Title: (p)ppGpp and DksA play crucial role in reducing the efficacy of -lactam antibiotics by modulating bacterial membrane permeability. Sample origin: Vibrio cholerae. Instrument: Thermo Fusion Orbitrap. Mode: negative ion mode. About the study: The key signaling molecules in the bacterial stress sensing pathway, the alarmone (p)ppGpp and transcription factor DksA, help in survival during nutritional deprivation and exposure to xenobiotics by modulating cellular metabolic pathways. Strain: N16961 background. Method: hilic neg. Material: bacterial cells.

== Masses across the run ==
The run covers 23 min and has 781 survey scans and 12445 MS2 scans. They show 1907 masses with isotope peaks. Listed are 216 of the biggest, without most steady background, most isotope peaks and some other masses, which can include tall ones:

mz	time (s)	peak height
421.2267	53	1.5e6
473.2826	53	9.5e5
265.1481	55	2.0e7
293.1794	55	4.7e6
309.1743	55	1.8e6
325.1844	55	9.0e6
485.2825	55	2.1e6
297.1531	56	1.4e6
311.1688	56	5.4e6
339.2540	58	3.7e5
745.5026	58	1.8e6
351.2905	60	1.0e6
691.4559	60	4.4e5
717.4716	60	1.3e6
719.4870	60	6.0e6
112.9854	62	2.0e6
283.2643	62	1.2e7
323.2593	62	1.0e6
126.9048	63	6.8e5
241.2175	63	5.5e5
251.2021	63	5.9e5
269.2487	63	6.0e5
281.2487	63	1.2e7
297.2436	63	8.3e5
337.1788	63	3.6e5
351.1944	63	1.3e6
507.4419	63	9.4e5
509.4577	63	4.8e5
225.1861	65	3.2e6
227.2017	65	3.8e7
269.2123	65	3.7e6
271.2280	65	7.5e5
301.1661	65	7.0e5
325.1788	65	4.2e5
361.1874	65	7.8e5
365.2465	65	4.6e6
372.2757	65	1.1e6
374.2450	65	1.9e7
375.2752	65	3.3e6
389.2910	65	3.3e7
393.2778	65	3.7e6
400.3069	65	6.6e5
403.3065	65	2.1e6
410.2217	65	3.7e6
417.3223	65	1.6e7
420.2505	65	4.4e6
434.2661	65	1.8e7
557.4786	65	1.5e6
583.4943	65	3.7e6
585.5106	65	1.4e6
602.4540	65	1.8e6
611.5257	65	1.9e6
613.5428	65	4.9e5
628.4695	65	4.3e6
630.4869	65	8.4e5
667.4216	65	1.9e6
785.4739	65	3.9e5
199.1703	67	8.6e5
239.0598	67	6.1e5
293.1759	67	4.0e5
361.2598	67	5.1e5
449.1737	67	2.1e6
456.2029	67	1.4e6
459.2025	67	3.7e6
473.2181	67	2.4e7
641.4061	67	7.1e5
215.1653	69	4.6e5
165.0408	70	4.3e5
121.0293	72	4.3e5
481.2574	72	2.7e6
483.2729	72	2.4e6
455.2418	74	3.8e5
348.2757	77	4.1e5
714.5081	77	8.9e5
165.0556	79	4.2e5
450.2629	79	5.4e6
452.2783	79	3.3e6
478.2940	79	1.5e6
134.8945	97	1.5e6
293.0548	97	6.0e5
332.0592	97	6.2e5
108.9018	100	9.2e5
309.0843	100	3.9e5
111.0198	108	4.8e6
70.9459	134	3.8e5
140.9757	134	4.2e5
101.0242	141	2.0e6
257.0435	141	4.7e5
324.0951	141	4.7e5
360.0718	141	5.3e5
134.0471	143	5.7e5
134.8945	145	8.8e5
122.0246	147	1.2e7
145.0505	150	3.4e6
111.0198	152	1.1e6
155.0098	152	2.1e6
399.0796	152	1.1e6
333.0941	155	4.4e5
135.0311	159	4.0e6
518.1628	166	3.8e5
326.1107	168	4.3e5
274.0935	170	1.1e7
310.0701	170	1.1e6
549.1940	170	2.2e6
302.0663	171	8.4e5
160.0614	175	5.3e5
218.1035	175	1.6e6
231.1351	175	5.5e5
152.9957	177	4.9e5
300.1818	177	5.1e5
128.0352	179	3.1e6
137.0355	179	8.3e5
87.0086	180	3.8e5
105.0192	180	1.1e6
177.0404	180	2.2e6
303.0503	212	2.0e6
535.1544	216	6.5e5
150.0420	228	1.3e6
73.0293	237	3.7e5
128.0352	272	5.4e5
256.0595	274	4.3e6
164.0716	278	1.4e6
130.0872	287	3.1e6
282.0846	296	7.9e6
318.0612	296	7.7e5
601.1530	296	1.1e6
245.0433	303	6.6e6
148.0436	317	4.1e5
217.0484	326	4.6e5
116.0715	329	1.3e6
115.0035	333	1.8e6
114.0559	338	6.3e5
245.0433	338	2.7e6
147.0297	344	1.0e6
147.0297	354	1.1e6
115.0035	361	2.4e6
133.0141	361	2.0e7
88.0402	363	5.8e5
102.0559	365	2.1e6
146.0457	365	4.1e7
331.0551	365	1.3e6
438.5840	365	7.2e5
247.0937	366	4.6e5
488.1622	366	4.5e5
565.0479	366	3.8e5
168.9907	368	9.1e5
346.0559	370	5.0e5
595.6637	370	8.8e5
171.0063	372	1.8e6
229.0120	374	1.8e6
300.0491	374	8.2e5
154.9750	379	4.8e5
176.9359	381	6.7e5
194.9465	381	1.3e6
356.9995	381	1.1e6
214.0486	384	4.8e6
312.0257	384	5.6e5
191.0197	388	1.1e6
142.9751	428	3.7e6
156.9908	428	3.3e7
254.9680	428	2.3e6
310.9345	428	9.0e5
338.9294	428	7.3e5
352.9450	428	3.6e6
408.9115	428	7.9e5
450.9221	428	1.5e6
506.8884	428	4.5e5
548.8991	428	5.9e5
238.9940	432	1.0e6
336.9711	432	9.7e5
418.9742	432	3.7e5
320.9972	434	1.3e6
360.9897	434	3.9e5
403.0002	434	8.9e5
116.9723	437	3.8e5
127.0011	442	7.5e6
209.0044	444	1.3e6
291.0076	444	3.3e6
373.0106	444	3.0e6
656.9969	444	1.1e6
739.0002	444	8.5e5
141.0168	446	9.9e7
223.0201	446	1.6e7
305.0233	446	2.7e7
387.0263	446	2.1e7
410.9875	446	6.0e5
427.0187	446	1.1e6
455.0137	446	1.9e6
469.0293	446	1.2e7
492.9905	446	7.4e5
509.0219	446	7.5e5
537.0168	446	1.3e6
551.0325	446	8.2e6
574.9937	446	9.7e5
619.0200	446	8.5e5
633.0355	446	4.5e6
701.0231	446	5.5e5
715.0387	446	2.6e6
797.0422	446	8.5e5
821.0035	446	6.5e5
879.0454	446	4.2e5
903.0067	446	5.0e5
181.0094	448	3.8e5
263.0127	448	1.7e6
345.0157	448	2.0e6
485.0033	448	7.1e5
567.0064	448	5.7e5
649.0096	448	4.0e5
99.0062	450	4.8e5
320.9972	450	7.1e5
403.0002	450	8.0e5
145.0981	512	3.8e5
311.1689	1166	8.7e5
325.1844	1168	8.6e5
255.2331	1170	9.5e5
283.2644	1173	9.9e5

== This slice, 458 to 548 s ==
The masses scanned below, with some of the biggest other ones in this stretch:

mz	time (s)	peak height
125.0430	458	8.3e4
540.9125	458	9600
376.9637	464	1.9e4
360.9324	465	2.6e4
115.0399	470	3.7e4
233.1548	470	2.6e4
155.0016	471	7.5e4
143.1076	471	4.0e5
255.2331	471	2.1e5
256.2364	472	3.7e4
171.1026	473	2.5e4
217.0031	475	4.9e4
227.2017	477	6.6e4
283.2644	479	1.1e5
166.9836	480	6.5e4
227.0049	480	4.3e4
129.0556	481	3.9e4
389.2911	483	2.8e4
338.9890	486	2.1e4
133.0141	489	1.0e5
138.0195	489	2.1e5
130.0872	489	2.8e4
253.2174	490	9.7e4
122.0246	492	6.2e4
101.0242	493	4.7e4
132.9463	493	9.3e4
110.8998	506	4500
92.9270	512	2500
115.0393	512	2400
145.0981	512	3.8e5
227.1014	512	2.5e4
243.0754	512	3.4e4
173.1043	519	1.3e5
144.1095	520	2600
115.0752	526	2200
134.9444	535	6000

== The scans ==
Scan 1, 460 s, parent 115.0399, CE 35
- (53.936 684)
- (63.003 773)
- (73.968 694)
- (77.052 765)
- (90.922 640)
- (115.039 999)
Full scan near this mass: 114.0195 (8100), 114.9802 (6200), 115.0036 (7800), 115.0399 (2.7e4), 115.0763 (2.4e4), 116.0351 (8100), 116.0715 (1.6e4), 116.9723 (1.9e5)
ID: Tentative composition C5H7O3-. A better scan would help confirm this. Much of the strong signal is not assigned to this ion. The spectrum may be mixed.

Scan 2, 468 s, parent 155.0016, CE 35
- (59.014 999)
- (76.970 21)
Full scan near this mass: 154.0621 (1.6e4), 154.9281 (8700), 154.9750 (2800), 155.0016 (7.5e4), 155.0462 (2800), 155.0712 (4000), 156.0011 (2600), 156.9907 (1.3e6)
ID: Tentative composition C3H7O5S-. This spectrum alone may not be enough to confirm it.
Chance of each structure for C3H8O5S [M-H]-: LLQ, O=S(=O)(O)CC(O)CO (45%) | 2,2-dihydroxypropane-1-sulfonic acid, CC(O)(O)CS(=O)(=O)O (3%) | not listed (52%)
Annotated peaks: 59.014 C2H3O2- loss of CH4O3S

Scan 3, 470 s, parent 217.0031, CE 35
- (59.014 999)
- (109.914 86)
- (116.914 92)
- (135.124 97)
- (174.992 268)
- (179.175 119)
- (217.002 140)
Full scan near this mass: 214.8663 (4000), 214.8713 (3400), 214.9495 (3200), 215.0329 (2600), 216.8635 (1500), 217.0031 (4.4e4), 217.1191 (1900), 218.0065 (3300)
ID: Candidate ion formulas, none certain: C4H11O6P2- 0.20; C5H5N4O4S- 0.08. Mass differences fit C2H2O to 174.992.

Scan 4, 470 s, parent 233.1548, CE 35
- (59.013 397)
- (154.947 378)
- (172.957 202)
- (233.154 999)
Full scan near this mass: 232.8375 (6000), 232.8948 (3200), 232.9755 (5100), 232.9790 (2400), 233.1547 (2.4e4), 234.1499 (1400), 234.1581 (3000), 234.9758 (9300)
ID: Ion formula C15H21O2-; adduct and structure open. A better scan would help confirm this.

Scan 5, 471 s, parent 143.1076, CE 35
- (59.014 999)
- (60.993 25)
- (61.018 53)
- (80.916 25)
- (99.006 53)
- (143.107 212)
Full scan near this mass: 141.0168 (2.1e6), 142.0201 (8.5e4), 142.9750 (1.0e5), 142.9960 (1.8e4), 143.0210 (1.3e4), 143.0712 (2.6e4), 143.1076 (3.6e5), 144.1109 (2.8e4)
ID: Likely formula C8H16O2 ([M-H]-, ion C8H15O2-). A better scan would help confirm this.
Chance of each structure for C8H16O2 [M-H]-: octanoate, CCCCCCCC(=O)O (27%) | Hexyl acetate, CCCCCCOC(C)=O (3%) | not listed (70%)
Annotated peaks: 143.107 C8H15O2- precursor | 59.014 C2H3O2- loss of C6H12

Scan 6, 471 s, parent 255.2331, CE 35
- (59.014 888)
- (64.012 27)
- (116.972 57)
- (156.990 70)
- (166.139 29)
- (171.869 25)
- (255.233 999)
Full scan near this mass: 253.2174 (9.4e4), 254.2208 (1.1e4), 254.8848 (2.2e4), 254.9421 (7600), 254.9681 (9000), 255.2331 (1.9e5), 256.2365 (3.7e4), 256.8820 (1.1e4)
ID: Likely formula C16H32O2 ([M-H]-, ion C16H31O2-).
Chance of each structure for C16H32O2 [M-H]-: Palmitic acid, CCCCCCCCCCCCCCCC(=O)O (35%) | Tetradecyl acetate, CCCCCCCCCCCCCCOC(C)=O (11%) | not listed (54%)
Annotated peaks: 255.233 C16H31O2- precursor | 59.014 C2H3O2-

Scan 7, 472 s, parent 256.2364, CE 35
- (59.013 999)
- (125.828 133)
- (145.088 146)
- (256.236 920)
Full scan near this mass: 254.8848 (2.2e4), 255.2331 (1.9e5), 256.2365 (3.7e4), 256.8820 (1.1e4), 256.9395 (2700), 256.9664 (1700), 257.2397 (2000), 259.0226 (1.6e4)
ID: Likely formula C16H32O2 ([M-H]-, ion C16H31O2-). The selected precursor is its M+1 isotope peak.

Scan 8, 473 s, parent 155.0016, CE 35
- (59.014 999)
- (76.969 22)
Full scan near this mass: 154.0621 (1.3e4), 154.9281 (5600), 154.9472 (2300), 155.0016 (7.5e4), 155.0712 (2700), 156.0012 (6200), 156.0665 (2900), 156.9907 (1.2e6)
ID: Tentative composition C3H7O5S-. This spectrum alone may not be enough to confirm it.
Chance of each structure for C3H8O5S [M-H]-: LLQ, O=S(=O)(O)CC(O)CO (45%) | 2,2-dihydroxypropane-1-sulfonic acid, CC(O)(O)CS(=O)(=O)O (3%) | not listed (52%)
Annotated peaks: 59.014 C2H3O2- loss of CH4O3S

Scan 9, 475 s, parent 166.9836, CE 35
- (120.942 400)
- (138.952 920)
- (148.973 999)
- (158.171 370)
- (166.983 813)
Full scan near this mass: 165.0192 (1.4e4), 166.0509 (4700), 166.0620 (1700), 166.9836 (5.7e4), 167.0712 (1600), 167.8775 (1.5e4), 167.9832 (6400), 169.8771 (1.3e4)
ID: Reads as inorganic or metal-containing ion.

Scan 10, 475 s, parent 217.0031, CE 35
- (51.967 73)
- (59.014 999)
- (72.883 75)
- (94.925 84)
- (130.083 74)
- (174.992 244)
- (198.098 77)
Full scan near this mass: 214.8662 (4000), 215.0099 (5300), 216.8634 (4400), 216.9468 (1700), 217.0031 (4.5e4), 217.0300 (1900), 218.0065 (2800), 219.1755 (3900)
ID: Mass differences fit C2H2O to 174.992.

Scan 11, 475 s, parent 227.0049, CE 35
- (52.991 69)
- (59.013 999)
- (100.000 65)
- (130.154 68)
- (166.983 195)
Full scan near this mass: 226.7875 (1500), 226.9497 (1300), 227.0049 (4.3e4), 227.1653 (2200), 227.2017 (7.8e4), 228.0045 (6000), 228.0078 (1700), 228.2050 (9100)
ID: Candidate ion formulas, none certain: C6H11O5S2- 0.17. The spectrum may be mixed.

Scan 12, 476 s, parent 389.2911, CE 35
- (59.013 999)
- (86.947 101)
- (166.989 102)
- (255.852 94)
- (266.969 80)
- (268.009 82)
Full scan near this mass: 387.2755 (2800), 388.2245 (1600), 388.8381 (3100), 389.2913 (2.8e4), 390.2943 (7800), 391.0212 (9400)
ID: Tentative composition C21H41O6-.
Annotated peaks: 59.013 C2H3O2-

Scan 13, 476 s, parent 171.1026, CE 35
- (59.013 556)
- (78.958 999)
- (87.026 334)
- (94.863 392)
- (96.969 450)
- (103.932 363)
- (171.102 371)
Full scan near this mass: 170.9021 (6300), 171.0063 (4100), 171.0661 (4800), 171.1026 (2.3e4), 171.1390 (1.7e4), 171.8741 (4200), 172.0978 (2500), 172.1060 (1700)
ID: Tentative composition C9H15O3-. Much of the strong signal is not assigned to this ion. The spectrum may be mixed.

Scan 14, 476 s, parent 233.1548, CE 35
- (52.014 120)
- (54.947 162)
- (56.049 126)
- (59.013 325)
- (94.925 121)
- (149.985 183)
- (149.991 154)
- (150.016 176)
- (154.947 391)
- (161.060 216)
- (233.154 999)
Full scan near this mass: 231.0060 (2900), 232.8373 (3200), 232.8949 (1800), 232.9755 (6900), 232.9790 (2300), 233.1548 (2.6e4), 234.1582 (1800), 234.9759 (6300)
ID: Tentative composition C15H21O2-.

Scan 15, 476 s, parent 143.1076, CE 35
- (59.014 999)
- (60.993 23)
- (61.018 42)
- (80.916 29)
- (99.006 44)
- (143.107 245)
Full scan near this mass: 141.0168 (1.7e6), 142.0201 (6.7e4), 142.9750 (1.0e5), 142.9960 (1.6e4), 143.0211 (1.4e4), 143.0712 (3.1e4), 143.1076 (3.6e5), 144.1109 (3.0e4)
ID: Likely formula C8H16O2 ([M-H]-, ion C8H15O2-).
Chance of each structure for C8H16O2 [M-H]-: octanoate, CCCCCCCC(=O)O (27%) | Hexyl acetate, CCCCCCOC(C)=O (6%) | not listed (67%)
Annotated peaks: 143.107 C8H15O2- precursor | 59.014 C2H3O2- loss of C6H12

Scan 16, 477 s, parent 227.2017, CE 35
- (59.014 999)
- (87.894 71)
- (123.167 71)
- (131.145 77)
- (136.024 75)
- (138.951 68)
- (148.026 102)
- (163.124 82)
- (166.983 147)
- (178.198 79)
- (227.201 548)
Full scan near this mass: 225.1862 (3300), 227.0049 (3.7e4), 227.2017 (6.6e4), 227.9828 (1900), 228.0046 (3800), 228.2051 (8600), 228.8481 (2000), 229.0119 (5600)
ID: Likely formula C14H28O2 ([M-H]-, ion C14H27O2-). A better scan would help confirm this.
Chance of each structure for C14H28O2 [M-H]-: Dodecyl acetate, CCCCCCCCCCCCOC(C)=O (22%) | not listed (78%)
Annotated peaks: 227.201 C14H27O2- precursor | 59.014 C2H3O2-

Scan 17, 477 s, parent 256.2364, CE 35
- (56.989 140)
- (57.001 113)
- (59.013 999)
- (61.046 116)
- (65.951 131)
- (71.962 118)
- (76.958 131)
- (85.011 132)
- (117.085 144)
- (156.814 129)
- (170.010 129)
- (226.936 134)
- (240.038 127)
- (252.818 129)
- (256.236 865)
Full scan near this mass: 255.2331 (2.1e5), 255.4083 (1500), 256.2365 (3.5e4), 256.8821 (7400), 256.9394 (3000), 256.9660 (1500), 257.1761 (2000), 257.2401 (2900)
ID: Ion formula C16H31O2-; adduct and structure open. The selected precursor is its M+1 isotope peak.

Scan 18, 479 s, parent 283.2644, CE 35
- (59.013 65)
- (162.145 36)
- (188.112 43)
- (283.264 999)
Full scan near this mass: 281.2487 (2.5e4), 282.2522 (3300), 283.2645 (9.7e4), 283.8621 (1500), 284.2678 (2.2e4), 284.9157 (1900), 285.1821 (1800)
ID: Likely formula C18H36O2 ([M-H]-, ion C18H35O2-).

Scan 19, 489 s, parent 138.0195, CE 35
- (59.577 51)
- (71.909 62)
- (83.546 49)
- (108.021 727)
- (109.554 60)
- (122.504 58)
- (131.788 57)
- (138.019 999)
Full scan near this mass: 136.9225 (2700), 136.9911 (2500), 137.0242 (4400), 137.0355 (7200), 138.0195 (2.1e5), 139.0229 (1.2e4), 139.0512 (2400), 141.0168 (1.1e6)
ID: Ion formula C6H4NO3-; adduct and structure open. A better scan would help confirm this.

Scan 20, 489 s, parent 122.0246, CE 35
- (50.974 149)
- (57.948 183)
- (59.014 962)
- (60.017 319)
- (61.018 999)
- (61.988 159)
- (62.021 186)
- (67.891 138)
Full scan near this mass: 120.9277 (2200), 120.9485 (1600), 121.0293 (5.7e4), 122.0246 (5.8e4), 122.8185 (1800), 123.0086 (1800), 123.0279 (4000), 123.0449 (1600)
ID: Ion formula C6H4NO2-; adduct and structure open. A better scan would help confirm this.

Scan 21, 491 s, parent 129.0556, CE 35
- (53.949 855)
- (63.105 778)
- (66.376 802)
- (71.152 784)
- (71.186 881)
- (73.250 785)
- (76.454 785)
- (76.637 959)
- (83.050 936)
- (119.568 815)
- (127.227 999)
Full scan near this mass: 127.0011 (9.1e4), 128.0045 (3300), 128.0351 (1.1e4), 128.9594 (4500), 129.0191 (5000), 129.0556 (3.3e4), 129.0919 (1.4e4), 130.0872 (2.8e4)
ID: Ion formula C6H9O3-; adduct and structure open. A better scan would help confirm this. Much of the strong signal is not assigned to this ion.

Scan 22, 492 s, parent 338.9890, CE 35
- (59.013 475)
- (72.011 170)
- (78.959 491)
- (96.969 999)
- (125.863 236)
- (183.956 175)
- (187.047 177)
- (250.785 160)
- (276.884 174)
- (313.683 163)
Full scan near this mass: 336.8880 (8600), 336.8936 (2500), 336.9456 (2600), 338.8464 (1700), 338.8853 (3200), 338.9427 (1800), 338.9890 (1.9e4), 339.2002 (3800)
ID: Likely formula C6H14O12P2 ([M-H]-, ion C6H13O12P2-). Likely class: Organooxygen compounds.
Chance of each structure for C6H14O12P2 [M-H]-: 1,6-di-O-phosphono-fructose, O=C(COP(=O)(O)O)C(O)C(O)C(O)COP(=O)(O)O (23%) | Fosfructose, O=P(O)(O)OCC1OC(O)(COP(=O)(O)O)C(O)C1O (11%) | Glucose-1,6-diphosphate, O=P(O)(O)OCC1OC(OP(=O)(O)O)C(O)C(O)C1O (9%) | Fructose 2,6-bisphosphate, O=P(O)(O)OCC1OC(CO)(OP(=O)(O)O)C(O)C1O (5%) | not listed (52%)
Annotated peaks: 96.969 H2O4P- | 78.959 O3P- | 59.013 C2H3O2-

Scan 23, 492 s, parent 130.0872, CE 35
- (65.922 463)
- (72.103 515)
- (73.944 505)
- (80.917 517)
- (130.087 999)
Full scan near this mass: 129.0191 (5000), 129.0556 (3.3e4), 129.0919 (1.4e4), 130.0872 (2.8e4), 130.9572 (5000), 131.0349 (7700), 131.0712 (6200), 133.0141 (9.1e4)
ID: Tentative composition C6H12NO2-. A better scan would help confirm this. Much of the strong signal is not assigned to this ion.

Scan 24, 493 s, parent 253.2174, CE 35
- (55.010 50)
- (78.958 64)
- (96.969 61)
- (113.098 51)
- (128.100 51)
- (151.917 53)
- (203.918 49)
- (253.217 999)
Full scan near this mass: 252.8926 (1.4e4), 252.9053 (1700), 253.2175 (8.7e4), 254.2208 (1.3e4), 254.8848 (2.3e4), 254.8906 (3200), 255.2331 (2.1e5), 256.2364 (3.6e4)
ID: Tentative composition C16H29O2-.

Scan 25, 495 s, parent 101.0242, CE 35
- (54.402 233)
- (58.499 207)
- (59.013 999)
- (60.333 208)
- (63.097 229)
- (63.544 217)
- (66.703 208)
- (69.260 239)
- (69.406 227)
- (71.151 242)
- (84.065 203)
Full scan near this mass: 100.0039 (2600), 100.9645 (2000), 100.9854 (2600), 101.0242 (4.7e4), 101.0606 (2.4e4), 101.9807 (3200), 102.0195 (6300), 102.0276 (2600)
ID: Tentative composition C4H5O3-. A better scan would help confirm this. Much of the strong signal is not assigned to this ion.

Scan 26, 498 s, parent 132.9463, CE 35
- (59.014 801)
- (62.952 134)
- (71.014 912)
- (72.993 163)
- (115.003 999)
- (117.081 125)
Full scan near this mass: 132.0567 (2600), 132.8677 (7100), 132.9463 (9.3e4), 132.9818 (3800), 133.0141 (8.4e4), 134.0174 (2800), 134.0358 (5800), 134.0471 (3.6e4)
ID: Tentative composition CH3Cl2O3-. This ion alone may not settle the call. Much of the strong signal is not assigned to this ion. The spectrum may be mixed.

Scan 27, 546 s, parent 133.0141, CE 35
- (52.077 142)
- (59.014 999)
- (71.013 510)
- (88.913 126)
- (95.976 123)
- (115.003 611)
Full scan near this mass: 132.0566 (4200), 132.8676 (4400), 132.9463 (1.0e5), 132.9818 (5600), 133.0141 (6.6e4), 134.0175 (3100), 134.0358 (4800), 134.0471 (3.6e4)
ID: Tentatively Malic acid, O=C(O)CC(O)C(=O)O (C4H6O5, [M-H]-). The spectrum may be mixed.
Chance of each structure for C4H6O5 [M-H]-: Malic acid, O=C(O)CC(O)C(=O)O (57%) | 2,3-dihydroxy-4-oxobutanoic acid, O=CC(O)C(O)C(=O)O (13%) | not listed (30%)
Annotated peaks: 115.003 C4H3O4- loss of H2O | 71.013 C3H3O2- loss of CH2O3 | 59.014 C2H3O2- loss of C2H2O3

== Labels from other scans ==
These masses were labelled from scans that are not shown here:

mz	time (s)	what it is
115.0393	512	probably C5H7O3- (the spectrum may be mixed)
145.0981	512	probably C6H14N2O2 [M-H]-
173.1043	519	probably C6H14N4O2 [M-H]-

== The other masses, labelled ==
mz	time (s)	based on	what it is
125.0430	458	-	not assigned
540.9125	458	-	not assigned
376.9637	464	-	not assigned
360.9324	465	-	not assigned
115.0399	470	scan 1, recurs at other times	tentatively C5H7O3- (the spectrum may be mixed) (perhaps background, or a peak's tail)
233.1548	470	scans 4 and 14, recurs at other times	probably C15H21O2- (perhaps background, or a peak's tail)
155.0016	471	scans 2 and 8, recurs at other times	tentatively C3H7O5S- (perhaps background, or a peak's tail)
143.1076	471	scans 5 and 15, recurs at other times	probably C8H16O2 [M-H]- (perhaps background, or a peak's tail)
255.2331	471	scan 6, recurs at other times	probably C16H32O2 [M-H]- (perhaps background, or a peak's tail)
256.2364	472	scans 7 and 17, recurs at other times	perhaps an isotope peak of C16H31O2- (perhaps background, or a peak's tail)
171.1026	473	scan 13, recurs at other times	tentatively C9H15O3- (the spectrum may be mixed) (perhaps background, or a peak's tail)
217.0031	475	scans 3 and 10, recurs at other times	not assigned (perhaps background, or a peak's tail)
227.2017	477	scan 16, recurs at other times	probably C14H28O2 [M-H]- (perhaps background, or a peak's tail)
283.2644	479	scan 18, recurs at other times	probably C18H36O2 [M-H]- (perhaps background, or a peak's tail)
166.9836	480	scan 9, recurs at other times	probably an inorganic or metal-containing ion (perhaps background, or a peak's tail)
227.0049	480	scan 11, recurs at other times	not assigned (perhaps background, or a peak's tail)
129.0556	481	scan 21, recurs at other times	probably C6H9O3- (the spectrum may be mixed) (perhaps background, or a peak's tail)
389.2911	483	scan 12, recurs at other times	tentatively C21H41O6- (perhaps background, or a peak's tail)
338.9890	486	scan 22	probably C6H14O12P2 [M-H]-
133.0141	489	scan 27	tentatively Malic acid, C4H6O5 [M-H]- (the spectrum may be mixed)
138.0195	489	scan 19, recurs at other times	probably C6H4NO3- (perhaps background, or a peak's tail)
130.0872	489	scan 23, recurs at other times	tentatively C6H12NO2- (the spectrum may be mixed) (perhaps background, or a peak's tail)
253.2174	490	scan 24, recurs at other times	tentatively C16H29O2- (perhaps background, or a peak's tail)
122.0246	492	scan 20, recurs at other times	probably C6H4NO2- (perhaps background, or a peak's tail)
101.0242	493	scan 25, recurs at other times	tentatively C4H5O3- (the spectrum may be mixed) (perhaps background, or a peak's tail)
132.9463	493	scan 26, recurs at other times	tentatively CH3Cl2O3- (the spectrum may be mixed) (perhaps background, or a peak's tail)
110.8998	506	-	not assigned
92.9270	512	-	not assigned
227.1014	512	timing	probably [M-H+CH3COONa]- of the molecule that gives 145.0981 (C6H14N2O2)
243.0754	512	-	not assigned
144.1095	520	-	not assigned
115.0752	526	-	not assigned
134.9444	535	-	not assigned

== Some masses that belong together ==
- At 512 s, 2 masses probably come from one molecule, C6H14N2O2: 145.0981 [M-H]- and 227.1014 [M-H+CH3COONa]-.